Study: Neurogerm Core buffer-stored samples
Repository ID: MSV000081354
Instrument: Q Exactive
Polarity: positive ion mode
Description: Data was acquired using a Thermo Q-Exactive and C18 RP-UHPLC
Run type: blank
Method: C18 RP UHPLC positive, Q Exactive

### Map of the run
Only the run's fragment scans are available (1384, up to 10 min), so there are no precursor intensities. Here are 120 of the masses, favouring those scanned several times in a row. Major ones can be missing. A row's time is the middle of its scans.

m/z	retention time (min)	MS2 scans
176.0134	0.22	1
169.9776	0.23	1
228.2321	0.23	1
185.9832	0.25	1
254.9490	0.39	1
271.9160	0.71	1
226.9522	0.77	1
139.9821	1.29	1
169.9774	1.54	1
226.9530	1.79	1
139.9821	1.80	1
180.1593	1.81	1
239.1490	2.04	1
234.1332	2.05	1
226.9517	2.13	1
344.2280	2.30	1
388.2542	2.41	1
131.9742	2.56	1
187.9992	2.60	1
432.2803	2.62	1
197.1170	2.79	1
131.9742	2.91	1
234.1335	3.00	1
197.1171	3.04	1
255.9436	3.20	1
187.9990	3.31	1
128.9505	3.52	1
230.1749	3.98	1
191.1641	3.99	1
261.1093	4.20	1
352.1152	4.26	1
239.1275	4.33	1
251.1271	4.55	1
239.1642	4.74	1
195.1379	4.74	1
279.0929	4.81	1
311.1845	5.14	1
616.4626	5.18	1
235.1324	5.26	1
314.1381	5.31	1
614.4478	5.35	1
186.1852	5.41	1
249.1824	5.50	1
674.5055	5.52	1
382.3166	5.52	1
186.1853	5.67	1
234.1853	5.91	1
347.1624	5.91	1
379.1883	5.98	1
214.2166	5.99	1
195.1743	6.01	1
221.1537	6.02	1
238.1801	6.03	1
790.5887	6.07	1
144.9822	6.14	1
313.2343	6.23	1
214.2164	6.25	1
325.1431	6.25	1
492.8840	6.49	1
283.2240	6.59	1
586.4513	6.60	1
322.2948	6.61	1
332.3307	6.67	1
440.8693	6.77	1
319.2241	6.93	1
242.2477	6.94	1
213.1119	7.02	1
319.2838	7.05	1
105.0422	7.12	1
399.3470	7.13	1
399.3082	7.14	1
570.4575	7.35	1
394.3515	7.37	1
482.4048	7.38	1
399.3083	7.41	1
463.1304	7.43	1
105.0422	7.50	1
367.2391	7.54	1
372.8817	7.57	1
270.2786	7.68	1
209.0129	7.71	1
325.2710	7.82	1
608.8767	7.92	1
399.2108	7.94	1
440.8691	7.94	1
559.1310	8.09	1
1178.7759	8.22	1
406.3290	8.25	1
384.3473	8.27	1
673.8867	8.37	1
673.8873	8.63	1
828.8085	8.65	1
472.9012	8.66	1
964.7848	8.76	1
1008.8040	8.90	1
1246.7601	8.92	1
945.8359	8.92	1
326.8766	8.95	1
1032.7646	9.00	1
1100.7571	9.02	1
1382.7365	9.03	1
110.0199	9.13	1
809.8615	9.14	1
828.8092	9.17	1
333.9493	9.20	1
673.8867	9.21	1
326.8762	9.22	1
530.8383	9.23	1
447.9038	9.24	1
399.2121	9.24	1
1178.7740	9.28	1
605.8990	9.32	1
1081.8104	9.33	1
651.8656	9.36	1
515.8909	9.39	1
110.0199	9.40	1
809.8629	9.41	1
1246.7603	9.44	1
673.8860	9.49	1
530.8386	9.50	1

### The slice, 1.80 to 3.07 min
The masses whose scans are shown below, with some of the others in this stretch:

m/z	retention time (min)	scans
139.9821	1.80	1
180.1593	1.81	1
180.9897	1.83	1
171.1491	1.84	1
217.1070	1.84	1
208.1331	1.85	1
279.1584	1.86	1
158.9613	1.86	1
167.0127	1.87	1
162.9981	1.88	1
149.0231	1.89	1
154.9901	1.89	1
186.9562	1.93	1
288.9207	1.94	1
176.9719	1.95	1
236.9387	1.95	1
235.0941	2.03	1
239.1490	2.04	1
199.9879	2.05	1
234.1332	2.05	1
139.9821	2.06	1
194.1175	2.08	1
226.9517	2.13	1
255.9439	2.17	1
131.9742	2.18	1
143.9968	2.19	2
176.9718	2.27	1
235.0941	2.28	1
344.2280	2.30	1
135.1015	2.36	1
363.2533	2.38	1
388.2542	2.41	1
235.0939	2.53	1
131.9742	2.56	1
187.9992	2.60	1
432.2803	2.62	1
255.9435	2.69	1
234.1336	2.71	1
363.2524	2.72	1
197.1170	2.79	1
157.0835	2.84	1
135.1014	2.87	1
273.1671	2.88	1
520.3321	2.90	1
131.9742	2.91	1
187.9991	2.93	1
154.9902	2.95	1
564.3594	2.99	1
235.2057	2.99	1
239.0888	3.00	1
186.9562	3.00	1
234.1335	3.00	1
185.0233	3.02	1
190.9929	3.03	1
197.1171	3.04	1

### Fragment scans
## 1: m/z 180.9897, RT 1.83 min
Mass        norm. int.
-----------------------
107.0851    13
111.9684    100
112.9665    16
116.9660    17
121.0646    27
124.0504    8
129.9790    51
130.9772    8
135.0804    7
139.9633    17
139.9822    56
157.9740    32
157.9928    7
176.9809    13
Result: Reads as inorganic or metal-containing ion.

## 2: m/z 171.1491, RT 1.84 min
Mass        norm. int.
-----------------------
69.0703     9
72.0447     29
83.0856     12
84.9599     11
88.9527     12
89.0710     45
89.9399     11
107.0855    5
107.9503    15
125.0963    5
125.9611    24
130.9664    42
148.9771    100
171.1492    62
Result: Tentative composition C9H19N2O+. Much of the strong signal is not assigned to this ion.

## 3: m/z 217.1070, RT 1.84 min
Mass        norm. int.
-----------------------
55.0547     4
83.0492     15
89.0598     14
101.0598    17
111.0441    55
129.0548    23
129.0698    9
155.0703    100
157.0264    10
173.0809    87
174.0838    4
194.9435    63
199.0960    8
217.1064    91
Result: Tentatively Lactone G (AA-DEG), O=C1CCCCC(=O)OCCOCCO1 (C10H16O5, [M+H]+). This scan alone may not settle the call.
Possible structures for C10H16O5 [M+H]+ (probability):
Lactone G (AA-DEG), O=C1CCCCC(=O)OCCOCCO1: 58%
other: 42%
Peak formulas, by exact mass:
55.0547: C4H7+ loss of C6H10O5
83.0492: C5H7O+ loss of C5H10O4
89.0598: C4H9O2+ loss of C6H8O3
101.0598: C5H9O2+ loss of C5H8O3
111.0441: C6H7O2+ loss of C4H10O3
129.0548: C6H9O3+ loss of C4H8O2
155.0703: C8H11O3+ loss of C2H6O2
173.0809: C8H13O4+ loss of C2H4O
199.0960: C10H15O4+ loss of H2O
217.1064: C10H17O5+ precursor

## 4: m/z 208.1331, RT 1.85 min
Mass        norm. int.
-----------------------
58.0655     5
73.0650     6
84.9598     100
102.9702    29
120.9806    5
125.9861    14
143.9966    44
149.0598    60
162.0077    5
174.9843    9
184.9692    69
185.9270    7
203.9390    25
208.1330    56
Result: Tentative composition C12H18NO2+. Much of the strong signal is not assigned to this ion.

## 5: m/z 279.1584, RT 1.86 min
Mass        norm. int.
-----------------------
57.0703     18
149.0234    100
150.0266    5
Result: Likely formula C16H22O4 ([M+H]+, ion C16H23O4+). Class: Benzene and substituted derivatives.
Peak formulas, by exact mass:
57.0703: C4H9+
149.0234: C8H5O3+ loss of C8H18O

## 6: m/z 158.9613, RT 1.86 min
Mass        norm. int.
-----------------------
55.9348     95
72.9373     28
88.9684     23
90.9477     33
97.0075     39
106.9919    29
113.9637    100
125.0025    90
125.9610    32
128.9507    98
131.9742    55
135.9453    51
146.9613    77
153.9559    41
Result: Reads as salt cluster ion.

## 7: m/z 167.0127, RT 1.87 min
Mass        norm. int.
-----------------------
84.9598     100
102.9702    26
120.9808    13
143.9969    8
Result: Reads as inorganic or metal-containing ion.

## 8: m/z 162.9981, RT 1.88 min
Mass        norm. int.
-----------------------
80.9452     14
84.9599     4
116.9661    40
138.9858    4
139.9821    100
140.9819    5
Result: Reads as inorganic or metal-containing ion.

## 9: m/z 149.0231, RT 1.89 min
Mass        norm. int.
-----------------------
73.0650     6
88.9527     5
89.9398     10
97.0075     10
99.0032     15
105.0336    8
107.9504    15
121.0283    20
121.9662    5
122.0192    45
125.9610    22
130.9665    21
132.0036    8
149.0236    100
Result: Composition C8H5O3+; not identified further. This scan alone may not settle the call.

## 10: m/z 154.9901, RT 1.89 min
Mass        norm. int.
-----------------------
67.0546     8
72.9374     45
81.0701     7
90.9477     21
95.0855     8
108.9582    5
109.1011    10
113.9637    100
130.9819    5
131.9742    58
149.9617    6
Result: Reads as inorganic or metal-containing ion.

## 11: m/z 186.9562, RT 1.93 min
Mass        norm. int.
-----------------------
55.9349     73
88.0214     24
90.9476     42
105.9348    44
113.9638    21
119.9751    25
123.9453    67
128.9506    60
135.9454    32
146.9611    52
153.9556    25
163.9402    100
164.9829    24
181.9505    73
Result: Reads as inorganic or metal-containing ion.

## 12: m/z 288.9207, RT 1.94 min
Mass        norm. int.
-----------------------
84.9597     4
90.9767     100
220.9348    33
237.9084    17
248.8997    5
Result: Reads as inorganic or metal-containing ion.

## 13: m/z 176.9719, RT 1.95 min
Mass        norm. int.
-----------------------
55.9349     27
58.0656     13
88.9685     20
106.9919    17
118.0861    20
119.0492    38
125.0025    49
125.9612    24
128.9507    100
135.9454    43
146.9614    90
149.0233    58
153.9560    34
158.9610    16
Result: Reads as inorganic or metal-containing ion.

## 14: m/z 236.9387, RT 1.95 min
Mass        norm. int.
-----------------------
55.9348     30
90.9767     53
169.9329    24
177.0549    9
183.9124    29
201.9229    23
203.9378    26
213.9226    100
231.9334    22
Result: Reads as inorganic or metal-containing ion.

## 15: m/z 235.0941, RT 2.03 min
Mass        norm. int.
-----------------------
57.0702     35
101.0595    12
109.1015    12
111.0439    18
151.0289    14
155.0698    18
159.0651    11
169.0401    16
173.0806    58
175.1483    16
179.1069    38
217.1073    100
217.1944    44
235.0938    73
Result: Composition C11H16NaO4+; not identified further. Another ion of the same compound would help confirm this.
Peak formulas, by exact mass:
57.0702: C4H9+ loss of C7H7NaO4
101.0595: C5H9O2+ loss of C6H7NaO2
109.1015: C8H13+ loss of C3H3NaO4
111.0439: C6H7O2+ loss of C5H9NaO2
155.0698: C8H11O3+ loss of C3H5NaO
159.0651: C7H11O4+ loss of C4H5Na
173.0806: C8H13O4+ loss of C3H3Na
235.0938: C11H16NaO4+ precursor

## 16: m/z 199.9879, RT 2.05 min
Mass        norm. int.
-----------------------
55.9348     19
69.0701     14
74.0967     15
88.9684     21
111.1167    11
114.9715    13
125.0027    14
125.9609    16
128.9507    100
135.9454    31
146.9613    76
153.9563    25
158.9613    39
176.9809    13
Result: Reads as inorganic or metal-containing ion.

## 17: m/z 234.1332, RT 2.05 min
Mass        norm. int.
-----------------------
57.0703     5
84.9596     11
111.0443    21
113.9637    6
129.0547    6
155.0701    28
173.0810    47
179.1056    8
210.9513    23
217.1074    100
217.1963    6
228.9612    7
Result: Likely Lactone G (AA-DEG), O=C1CCCCC(=O)OCCOCCO1 or a close isomer (C10H16O5, [M+NH4]+).
Possible structures for C10H16O5 [M+NH4]+ (probability):
Lactone G (AA-DEG), O=C1CCCCC(=O)OCCOCCO1: 41%
other: 59%
Peak formulas, by exact mass:
57.0703: C4H9+ loss of C6H11NO5
111.0443: C6H7O2+
129.0547: C6H9O3+ loss of C4H11NO2
155.0701: C8H11O3+
173.0810: C8H13O4+ loss of C2H7NO
217.1074: C10H17O5+ loss of NH3

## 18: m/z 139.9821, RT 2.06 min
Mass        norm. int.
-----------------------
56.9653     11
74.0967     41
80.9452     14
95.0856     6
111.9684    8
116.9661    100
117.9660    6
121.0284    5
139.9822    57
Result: Reads as inorganic or metal-containing ion. This scan alone may not settle the call.

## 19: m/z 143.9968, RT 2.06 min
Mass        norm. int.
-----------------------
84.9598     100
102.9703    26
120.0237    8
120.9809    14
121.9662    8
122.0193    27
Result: Reads as inorganic or metal-containing ion.

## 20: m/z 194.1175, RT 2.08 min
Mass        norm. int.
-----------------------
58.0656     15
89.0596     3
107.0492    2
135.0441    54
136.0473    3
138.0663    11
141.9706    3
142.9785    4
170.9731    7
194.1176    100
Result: Composition C11H16NO2+; not identified further. This scan alone may not settle the call.
Possible structures (probability):
4-[2-(methylamino)propyl]benzoic acid, CNC(C)Cc1ccc(C(=O)O)cc1 as [M+H]+: 5%
3,4-Methylenedioxy-N-methylamphetamine (MDMA), CNC(C)Cc1ccc2c(c1)OCO2 as [M+H]+: 5%
(4-carboxyphenyl)methyl-trimethylazanium, C[N+](C)(C)Cc1ccc(C(=O)O)cc1 as [M]+: 5%
other: 85%
Peak formulas, by exact mass:
58.0656: C3H8N+ loss of C8H8O2
107.0492: C7H7O+ loss of C4H9NO
135.0441: C8H7O2+ loss of C3H9N
194.1176: C11H16NO2+ precursor

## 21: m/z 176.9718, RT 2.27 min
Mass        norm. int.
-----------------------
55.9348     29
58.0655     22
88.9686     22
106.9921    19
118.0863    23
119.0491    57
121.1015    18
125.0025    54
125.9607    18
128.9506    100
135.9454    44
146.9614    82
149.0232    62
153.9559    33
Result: Reads as iron adduct ion (FeC3H7NO4+).

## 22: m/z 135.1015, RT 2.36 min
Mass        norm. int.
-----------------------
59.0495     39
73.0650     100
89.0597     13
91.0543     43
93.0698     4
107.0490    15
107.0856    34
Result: Likely formula C6H14O3 ([M+H]+, ion C6H15O3+). Class: Organooxygen compounds.
Possible structures for C6H14O3 [M+H]+ (probability):
2-(2-Ethoxyethoxy)ethanol, CCOCCOCCO: 39%
other: 61%
Peak formulas, by exact mass:
59.0495: C3H7O+ loss of C3H8O2
73.0650: C4H9O+ loss of C2H6O2
89.0597: C4H9O2+ loss of C2H6O

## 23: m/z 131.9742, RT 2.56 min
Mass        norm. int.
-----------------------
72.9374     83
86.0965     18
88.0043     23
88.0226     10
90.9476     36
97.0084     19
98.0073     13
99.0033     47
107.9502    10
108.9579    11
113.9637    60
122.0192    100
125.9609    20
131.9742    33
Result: Reads as inorganic or metal-containing ion.

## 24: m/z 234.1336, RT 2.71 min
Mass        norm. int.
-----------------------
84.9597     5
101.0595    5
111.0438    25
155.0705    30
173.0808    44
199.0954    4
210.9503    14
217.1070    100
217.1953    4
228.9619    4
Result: Composition C10H20NO5+; not identified further.
Peak formulas, by exact mass:
101.0595: C5H9O2+ loss of C5H11NO3
111.0438: C6H7O2+
155.0705: C8H11O3+
173.0808: C8H13O4+ loss of C2H7NO
199.0954: C10H15O4+ loss of H2O + NH3
217.1070: C10H17O5+ loss of NH3

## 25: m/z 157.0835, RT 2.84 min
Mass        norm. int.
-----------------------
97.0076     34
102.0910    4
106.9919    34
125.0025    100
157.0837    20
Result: Composition C6H14NaO3+; not identified further. Another ion of the same compound would help confirm this. Much of the strong signal is not assigned to this ion.

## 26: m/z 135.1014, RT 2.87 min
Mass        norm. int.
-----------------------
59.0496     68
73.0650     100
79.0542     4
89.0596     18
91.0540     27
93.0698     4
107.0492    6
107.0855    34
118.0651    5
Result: Tentatively 2-(2-Ethoxyethoxy)ethanol, CCOCCOCCO or a related isomer (C6H14O3, [M+H]+). Class: Organooxygen compounds.
Possible structures for C6H14O3 [M+H]+ (probability):
2-(2-Ethoxyethoxy)ethanol, CCOCCOCCO: 44%
other: 56%
Peak formulas, by exact mass:
59.0496: C3H7O+ loss of C3H8O2
73.0650: C4H9O+ loss of C2H6O2
89.0596: C4H9O2+ loss of C2H6O

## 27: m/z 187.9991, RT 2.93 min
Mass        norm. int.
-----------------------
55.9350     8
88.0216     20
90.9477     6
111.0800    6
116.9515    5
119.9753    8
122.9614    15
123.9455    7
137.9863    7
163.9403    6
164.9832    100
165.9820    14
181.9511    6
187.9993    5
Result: Reads as inorganic or metal-containing ion.

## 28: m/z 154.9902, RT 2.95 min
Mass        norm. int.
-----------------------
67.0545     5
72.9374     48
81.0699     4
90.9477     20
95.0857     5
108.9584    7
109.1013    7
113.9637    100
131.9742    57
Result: Reads as inorganic or metal-containing ion.

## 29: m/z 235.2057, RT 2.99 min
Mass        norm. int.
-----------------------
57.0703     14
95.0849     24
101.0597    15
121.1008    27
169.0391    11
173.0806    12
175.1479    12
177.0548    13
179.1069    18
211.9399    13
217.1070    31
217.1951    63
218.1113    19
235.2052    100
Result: Tentative composition C16H27O+.

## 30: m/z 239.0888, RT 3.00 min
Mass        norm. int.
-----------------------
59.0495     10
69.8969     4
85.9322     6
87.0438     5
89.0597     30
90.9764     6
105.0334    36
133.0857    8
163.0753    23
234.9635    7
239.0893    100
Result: Tentative composition C10H16NaO5+. Another ion of the same compound would help confirm this.
Peak formulas, by exact mass:
59.0495: C3H7O+ loss of C7H9NaO4
87.0438: C4H7O2+ loss of C6H9NaO3
89.0597: C4H9O2+ loss of C6H7NaO3
105.0334: C7H5O+
133.0857: C6H13O3+ loss of C4H3NaO2
163.0753: C10H11O2+
239.0893: C10H16NaO5+ precursor

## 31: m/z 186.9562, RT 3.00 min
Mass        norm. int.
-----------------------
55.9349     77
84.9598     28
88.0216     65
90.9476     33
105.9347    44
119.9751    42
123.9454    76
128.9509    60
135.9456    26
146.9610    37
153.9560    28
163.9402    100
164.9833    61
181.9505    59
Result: Reads as inorganic or metal-containing ion.

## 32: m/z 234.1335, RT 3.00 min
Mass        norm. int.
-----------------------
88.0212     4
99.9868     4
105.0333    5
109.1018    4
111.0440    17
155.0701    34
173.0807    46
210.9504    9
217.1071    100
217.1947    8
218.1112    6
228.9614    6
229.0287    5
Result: Likely Lactone G (AA-DEG), O=C1CCCCC(=O)OCCOCCO1 or a close isomer (C10H16O5, [M+NH4]+).
Possible structures for C10H16O5 [M+NH4]+ (probability):
Lactone G (AA-DEG), O=C1CCCCC(=O)OCCOCCO1: 41%
other: 59%
Peak formulas, by exact mass:
105.0333: C7H5O+
109.1018: C8H13+ loss of C2H7NO5
111.0440: C6H7O2+
155.0701: C8H11O3+
173.0807: C8H13O4+ loss of C2H7NO
217.1071: C10H17O5+ loss of NH3

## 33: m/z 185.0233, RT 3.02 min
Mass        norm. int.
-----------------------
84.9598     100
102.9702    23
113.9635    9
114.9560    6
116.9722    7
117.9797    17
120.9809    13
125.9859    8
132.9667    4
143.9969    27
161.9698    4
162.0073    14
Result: Reads as inorganic or metal-containing ion.

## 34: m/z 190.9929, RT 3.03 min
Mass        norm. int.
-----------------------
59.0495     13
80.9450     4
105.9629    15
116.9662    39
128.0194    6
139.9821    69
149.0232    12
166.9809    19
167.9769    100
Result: Reads as inorganic or metal-containing ion.

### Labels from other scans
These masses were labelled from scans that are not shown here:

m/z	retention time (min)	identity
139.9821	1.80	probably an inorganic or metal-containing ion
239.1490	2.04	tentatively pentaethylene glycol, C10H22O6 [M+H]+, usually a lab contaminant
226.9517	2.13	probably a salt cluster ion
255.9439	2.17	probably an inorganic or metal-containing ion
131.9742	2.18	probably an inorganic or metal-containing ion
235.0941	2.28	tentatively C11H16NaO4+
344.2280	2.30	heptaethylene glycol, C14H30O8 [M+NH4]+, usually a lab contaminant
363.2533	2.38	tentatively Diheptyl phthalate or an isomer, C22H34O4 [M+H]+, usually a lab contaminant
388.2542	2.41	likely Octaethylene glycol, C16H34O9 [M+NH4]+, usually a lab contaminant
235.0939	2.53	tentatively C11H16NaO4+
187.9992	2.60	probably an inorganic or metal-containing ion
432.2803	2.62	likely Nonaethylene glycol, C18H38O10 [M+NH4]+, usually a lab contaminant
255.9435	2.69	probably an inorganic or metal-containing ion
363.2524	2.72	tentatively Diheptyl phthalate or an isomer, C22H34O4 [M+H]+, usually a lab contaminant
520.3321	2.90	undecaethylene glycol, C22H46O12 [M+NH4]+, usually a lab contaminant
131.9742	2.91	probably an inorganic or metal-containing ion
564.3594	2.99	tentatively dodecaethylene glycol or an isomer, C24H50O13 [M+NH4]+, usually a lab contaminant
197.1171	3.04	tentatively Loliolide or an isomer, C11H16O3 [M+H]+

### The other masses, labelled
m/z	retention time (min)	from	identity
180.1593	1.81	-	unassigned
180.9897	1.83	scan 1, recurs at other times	probably an inorganic or metal-containing ion (perhaps background, or a peak's tail)
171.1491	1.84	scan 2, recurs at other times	tentatively C9H19N2O+ (the spectrum may be mixed) (perhaps background, or a peak's tail)
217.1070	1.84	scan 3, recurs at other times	tentatively Lactone G (AA-DEG), C10H16O5 [M+H]+, usually a lab contaminant (perhaps background, or a peak's tail)
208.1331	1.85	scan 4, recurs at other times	tentatively C12H18NO2+ (the spectrum may be mixed) (perhaps background, or a peak's tail)
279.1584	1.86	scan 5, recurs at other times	probably C16H22O4 [M+H]+ (perhaps background, or a peak's tail)
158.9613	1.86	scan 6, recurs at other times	probably a salt cluster ion (perhaps background, or a peak's tail)
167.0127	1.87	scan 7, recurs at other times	probably an inorganic or metal-containing ion (perhaps background, or a peak's tail)
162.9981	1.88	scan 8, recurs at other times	probably an inorganic or metal-containing ion (perhaps background, or a peak's tail)
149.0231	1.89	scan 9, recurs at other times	probably C8H5O3+ (perhaps background, or a peak's tail)
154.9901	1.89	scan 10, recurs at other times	probably an inorganic or metal-containing ion (perhaps background, or a peak's tail)
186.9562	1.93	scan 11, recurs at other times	probably an inorganic or metal-containing ion (perhaps background, or a peak's tail)
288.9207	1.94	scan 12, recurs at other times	probably an inorganic or metal-containing ion (perhaps background, or a peak's tail)
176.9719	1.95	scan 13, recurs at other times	probably an inorganic or metal-containing ion (perhaps background, or a peak's tail)
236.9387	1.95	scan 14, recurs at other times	probably an inorganic or metal-containing ion (perhaps background, or a peak's tail)
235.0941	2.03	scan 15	probably C11H16NaO4+
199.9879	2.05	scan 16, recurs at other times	probably an inorganic or metal-containing ion (perhaps background, or a peak's tail)
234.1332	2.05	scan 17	likely Lactone G (AA-DEG) or an isomer, C10H16O5 [M+NH4]+, usually a lab contaminant
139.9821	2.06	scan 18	probably an inorganic or metal-containing ion
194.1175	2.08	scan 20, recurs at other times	probably C11H16NO2+ (perhaps background, or a peak's tail)
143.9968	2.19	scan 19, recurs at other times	probably an inorganic or metal-containing ion (perhaps background, or a peak's tail)
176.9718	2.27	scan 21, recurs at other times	probably an iron adduct ion (perhaps background, or a peak's tail)
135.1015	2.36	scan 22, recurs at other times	probably C6H14O3 [M+H]+ (perhaps background, or a peak's tail)
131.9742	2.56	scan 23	probably an inorganic or metal-containing ion
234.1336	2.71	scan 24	C10H20NO5+
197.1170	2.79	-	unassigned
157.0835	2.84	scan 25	probably C6H14NaO3+ (the spectrum may be mixed)
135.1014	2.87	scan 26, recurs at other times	tentatively 2-(2-Ethoxyethoxy)ethanol or an isomer, C6H14O3 [M+H]+, usually a lab contaminant (perhaps background, or a peak's tail)
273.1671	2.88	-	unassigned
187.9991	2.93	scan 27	probably an inorganic or metal-containing ion
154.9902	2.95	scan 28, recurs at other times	probably an inorganic or metal-containing ion (perhaps background, or a peak's tail)
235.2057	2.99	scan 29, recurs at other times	tentatively C16H27O+ (perhaps background, or a peak's tail)
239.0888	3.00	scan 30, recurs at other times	tentatively C10H16NaO5+ (perhaps background, or a peak's tail)
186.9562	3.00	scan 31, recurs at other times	probably an inorganic or metal-containing ion (perhaps background, or a peak's tail)
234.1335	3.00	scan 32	likely Lactone G (AA-DEG) or an isomer, C10H16O5 [M+NH4]+, usually a lab contaminant
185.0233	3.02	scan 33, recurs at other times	probably an inorganic or metal-containing ion (perhaps background, or a peak's tail)
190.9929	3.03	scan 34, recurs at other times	probably an inorganic or metal-containing ion (perhaps background, or a peak's tail)